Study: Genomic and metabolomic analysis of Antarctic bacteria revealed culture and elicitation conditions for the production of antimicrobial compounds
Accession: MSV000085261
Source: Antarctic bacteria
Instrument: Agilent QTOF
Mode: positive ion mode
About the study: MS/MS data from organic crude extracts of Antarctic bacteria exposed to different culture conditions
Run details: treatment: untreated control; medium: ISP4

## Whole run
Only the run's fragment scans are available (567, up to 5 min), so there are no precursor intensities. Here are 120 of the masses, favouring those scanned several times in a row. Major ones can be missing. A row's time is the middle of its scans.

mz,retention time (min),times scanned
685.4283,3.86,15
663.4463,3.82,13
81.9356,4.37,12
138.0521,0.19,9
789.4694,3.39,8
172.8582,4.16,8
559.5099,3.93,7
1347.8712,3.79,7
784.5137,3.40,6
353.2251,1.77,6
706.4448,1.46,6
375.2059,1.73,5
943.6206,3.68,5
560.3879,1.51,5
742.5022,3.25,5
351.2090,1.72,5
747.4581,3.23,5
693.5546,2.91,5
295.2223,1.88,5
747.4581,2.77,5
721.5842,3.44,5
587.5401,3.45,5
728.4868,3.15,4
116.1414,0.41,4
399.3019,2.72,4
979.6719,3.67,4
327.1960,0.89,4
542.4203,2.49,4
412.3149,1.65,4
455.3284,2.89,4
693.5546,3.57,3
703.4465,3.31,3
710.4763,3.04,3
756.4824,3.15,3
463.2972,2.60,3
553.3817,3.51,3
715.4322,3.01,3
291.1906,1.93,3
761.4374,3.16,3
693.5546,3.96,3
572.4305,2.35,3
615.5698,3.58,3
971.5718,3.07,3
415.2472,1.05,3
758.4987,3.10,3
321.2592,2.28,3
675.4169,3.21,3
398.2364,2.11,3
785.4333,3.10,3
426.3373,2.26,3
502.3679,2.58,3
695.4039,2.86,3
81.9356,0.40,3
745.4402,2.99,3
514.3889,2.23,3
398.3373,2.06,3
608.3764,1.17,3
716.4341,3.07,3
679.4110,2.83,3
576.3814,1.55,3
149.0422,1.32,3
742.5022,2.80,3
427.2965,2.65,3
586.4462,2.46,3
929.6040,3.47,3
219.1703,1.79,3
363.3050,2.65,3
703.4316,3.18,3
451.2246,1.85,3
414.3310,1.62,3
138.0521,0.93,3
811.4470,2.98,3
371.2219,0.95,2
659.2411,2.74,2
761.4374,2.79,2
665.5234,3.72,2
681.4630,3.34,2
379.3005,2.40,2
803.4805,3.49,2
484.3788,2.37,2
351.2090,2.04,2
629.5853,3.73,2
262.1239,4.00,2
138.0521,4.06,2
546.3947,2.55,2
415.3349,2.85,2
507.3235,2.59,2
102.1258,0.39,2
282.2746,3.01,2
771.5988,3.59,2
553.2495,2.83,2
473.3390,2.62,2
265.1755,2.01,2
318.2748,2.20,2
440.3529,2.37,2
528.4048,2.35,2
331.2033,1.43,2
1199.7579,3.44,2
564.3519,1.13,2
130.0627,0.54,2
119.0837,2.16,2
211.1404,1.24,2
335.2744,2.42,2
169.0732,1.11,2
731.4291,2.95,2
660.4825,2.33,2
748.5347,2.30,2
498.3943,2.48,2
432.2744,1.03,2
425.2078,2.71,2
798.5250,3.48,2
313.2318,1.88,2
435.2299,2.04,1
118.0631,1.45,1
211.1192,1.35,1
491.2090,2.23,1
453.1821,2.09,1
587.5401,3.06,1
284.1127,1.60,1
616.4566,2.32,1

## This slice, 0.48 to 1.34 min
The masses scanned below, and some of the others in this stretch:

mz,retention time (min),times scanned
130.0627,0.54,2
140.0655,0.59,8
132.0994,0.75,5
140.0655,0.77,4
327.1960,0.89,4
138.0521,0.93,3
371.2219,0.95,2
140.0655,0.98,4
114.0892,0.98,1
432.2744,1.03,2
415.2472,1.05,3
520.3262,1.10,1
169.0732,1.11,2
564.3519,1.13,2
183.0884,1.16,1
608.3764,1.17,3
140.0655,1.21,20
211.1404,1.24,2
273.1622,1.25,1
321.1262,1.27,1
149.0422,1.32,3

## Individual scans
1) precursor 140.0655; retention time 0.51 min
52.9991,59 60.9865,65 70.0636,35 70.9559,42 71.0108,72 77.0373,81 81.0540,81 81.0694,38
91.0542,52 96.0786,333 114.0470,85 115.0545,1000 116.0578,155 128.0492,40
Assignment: Unassigned.

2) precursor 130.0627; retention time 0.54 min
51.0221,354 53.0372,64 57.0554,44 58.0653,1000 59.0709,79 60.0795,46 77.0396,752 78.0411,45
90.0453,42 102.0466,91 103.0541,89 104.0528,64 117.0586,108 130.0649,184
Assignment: By mass alone: 58.0653 C3H8N+.

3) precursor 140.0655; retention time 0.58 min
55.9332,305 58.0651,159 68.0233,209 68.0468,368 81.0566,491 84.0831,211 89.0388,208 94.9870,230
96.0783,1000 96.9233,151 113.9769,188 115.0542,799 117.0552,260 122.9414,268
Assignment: No annotation.

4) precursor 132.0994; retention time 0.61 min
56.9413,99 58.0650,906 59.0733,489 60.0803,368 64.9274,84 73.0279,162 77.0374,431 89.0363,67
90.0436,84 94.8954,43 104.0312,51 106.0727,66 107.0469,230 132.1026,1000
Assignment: By mass alone: 60.0803 C3H10N+, 58.0650 C3H8N+.

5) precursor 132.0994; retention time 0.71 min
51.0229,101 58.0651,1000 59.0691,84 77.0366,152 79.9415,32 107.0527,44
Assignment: By mass alone: 58.0651 C3H8N+.

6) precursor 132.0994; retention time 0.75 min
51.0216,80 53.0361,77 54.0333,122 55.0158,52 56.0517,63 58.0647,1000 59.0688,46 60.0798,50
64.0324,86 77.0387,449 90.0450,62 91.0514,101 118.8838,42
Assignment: By mass alone: 58.0647 C3H8N+.

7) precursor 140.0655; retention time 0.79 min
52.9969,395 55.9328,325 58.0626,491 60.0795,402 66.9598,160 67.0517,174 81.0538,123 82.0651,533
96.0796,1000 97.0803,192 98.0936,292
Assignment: By mass alone: 60.0795 C3H10N+.

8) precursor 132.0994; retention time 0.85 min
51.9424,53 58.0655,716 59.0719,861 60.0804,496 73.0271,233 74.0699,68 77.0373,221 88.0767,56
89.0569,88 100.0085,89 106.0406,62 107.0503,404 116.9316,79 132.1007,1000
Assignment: Precursor loses C3H9N to 73.0271. By mass alone: 74.0699 C2H8N3+, 73.0271 C3H5O2+, 60.0804 C3H10N+, 58.0655 C3H8N+.

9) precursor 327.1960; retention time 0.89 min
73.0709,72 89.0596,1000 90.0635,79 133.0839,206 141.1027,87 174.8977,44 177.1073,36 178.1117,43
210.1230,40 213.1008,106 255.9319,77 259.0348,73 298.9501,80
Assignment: Tentative composition C18H31O3S+. This scan alone may not settle the call.

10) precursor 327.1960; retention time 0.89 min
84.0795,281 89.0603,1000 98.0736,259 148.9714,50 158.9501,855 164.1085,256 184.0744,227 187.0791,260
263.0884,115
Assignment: By mass alone: 89.0603 C4H9O2+, 84.0795 C5H10N+. Possible markers: 89.0603 (polyethylene glycol unit), 84.0795 (lysine or pipecolate immonium).

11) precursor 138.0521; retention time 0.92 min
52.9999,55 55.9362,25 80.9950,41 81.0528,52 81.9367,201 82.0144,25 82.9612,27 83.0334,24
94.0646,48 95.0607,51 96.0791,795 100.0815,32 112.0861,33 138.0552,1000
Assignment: Tentative composition C7H8NO2+.

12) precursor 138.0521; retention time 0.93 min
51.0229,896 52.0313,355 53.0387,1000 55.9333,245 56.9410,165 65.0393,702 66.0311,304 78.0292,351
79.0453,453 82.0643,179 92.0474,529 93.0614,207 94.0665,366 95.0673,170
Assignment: Precursor loses CH2O2 to 92.0474. By mass alone: 65.0393 C5H5+, 53.0387 C4H5+.

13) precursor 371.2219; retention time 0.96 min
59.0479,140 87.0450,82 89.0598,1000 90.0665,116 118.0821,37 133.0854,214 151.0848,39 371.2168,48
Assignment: Likely Octaethylene glycol, OCCOCCOCCOCCOCCOCCOCCOCCO (C16H34O9, [M+H]+).
Annotated peaks: 59.0479: C3H7O+; 87.0450: C4H7O2+; 89.0598: C4H9O2+; 133.0854: C6H13O3+
Possible structures for C16H34O9 [M+H]+ (probability): 89% Octaethylene glycol, OCCOCCOCCOCCOCCOCCOCCOCCO; 11% something else

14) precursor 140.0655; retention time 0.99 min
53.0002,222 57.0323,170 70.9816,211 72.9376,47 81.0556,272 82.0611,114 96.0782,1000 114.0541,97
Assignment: Tentative composition C5H11NNaO2+.
Annotated peaks: 53.0002: CH2NaO+; 57.0323: C3H5O+; 96.0782: C4H11NNa+
Possible structures for C5H11NO2 [M+Na]+ (probability): 13% Isovaline, CCC(C)(N)C(=O)O; 87% something else

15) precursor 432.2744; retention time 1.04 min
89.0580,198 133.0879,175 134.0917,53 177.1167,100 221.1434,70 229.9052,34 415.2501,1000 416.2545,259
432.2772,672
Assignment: Likely Nonaethylene glycol, OCCOCCOCCOCCOCCOCCOCCOCCOCCO (C18H38O10, [M+NH4]+).
Annotated peaks: 89.0580: C4H9O2+; 415.2501: C18H39O10+; 432.2772: C18H42NO10+ precursor
Possible structures for C18H38O10 [M+NH4]+ (probability): 87% Nonaethylene glycol, OCCOCCOCCOCCOCCOCCOCCOCCOCCO; 13% something else

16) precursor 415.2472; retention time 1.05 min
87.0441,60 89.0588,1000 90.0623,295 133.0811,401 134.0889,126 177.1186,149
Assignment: Comes out with scan 15, and the two masses fit one molecule, C18H38O10, as [M+NH4]+ there and [M+H]+ here. Going by this scan only: By mass alone: 89.0588 C4H9O2+, 87.0441 C4H7O2+. Possible markers: 89.0588 (polyethylene glycol unit).

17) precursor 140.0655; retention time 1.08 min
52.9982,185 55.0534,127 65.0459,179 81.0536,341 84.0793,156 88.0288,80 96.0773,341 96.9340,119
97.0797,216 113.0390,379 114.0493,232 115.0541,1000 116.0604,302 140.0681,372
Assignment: By mass alone: 84.0793 C5H10N+, 55.0534 C4H7+. Possible markers: 84.0793 (lysine or pipecolate immonium).

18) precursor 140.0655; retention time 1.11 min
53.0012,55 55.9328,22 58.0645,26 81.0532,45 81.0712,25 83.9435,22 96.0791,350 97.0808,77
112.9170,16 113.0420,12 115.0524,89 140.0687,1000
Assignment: By mass alone: 81.0712 C6H9+.

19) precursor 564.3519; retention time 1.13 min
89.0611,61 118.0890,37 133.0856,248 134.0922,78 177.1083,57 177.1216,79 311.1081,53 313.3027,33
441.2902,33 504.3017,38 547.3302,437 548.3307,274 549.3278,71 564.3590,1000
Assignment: Tentative composition C24H54NO13+.
Annotated peaks: 133.0856: C6H13O3+; 504.3017: C21H46NO12+; 547.3302: C24H51O13+; 548.3307: C23H50NO13+; 564.3590: C24H54NO13+ precursor

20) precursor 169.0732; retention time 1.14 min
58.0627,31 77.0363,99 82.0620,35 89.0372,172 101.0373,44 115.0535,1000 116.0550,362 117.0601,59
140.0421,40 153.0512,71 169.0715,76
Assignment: [M+H]+ of C11H8N2; a weak lead is Norharman, c1ccc2c(c1)[nH]c1cnccc12 or something close to it. Likely class: Indoles and derivatives.
Annotated peaks: 89.0372: C7H5+; 101.0373: C8H5+; 115.0535: C9H7+
Possible structures for C11H8N2 [M+H]+ (probability): 39% Norharman, c1ccc2c(c1)[nH]c1cnccc12; 5% Carboline, c1ccc2c(c1)[nH]c1ncccc12; 56% something else

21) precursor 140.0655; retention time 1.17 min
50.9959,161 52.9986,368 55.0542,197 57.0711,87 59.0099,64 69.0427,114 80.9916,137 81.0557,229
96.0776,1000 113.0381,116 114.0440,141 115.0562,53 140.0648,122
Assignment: Precursor loses C3H9N to 80.9916.

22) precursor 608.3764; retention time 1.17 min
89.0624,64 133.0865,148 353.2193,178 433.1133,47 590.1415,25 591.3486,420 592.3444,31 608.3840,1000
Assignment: Ion formula C26H58NO14+; adduct and structure open. This scan alone may not settle the call.

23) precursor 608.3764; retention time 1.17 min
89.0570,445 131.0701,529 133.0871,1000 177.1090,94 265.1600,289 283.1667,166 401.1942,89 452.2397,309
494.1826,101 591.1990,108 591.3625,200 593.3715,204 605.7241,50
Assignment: Likely HO-PEG13-OH, OCCOCCOCCOCCOCCOCCOCCOCCOCCOCCOCCOCCOCCO (C26H54O14, [M+NH4]+). Likely class: Organooxygen compounds. This scan alone may not settle the call.
Annotated peaks: 131.0701: C6H11O3+; 133.0871: C6H13O3+; 265.1600: C19H21O+; 283.1667: C19H23O2+; 591.3625: C26H55O14+
Possible structures for C26H54O14 [M+NH4]+ (probability): 78% HO-PEG13-OH, OCCOCCOCCOCCOCCOCCOCCOCCOCCOCCOCCOCCOCCO; 22% something else

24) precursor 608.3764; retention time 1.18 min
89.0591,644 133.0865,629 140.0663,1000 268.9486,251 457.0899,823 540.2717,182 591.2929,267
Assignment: Ion formula C26H58NO14+; adduct and structure open. This scan alone may not settle the call. Some main peaks are unassigned, so the spectrum may be mixed.

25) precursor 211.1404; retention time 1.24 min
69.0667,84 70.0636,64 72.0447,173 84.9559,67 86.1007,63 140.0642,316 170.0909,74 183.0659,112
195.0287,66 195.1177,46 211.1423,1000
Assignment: By mass alone: 72.0447 C3H6NO+, 70.0636 C4H8N+. Possible markers: 70.0636 (proline immonium).

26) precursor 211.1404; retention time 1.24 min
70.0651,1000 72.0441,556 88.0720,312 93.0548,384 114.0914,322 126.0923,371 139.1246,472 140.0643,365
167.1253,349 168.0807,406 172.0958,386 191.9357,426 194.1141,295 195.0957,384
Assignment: Precursor loses NH3 to 194.1141. By mass alone: 72.0441 C3H6NO+, 70.0651 C4H8N+. Possible markers: 70.0651 (proline immonium).

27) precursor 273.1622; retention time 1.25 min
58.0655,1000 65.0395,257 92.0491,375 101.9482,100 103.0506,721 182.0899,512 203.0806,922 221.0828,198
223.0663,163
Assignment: By mass alone: 65.0395 C5H5+, 58.0655 C3H8N+.

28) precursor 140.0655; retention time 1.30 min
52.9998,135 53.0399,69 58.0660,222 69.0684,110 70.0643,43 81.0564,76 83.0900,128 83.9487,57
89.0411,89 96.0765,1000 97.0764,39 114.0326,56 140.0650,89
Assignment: Precursor loses CO2 to 96.0765. By mass alone: 69.0684 C5H9+.

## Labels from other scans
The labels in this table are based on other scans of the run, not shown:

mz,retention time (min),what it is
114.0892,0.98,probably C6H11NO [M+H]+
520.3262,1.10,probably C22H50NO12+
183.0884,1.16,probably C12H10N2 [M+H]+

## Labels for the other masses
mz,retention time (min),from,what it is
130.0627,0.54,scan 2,unassigned
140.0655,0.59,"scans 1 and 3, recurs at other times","unassigned (perhaps background, or a peak's tail)"
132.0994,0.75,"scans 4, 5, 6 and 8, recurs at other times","unassigned (perhaps background, or a peak's tail)"
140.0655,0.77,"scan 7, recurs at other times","unassigned (perhaps background, or a peak's tail)"
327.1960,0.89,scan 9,tentatively C18H31O3S+
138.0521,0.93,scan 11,tentatively C7H8NO2+
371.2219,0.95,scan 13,"likely Octaethylene glycol, C16H34O9 [M+H]+, usually a lab contaminant"
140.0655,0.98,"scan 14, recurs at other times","tentatively C5H11NNaO2+ (perhaps background, or a peak's tail)"
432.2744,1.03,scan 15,"likely Nonaethylene glycol, C18H38O10 [M+NH4]+, usually a lab contaminant"
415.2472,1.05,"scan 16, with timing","probably [M+H]+ of the molecule that gives 432.2744 (likely Nonaethylene glycol), usually a lab contaminant"
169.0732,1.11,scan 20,"tentatively Norharman or an isomer, C11H8N2 [M+H]+"
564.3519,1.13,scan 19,tentatively C24H54NO13+
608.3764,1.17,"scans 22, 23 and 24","likely HO-PEG13-OH, C26H54O14 [M+NH4]+, usually a lab contaminant"
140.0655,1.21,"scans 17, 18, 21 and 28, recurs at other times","unassigned (perhaps background, or a peak's tail)"
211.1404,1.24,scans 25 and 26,unassigned
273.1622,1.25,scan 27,unassigned
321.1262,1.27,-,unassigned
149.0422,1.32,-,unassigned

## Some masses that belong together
- At 1.03 min, 2 masses probably come from one molecule, likely Nonaethylene glycol (C18H38O10), usually a lab contaminant: 432.2744 [M+NH4]+ and 415.2472 [M+H]+.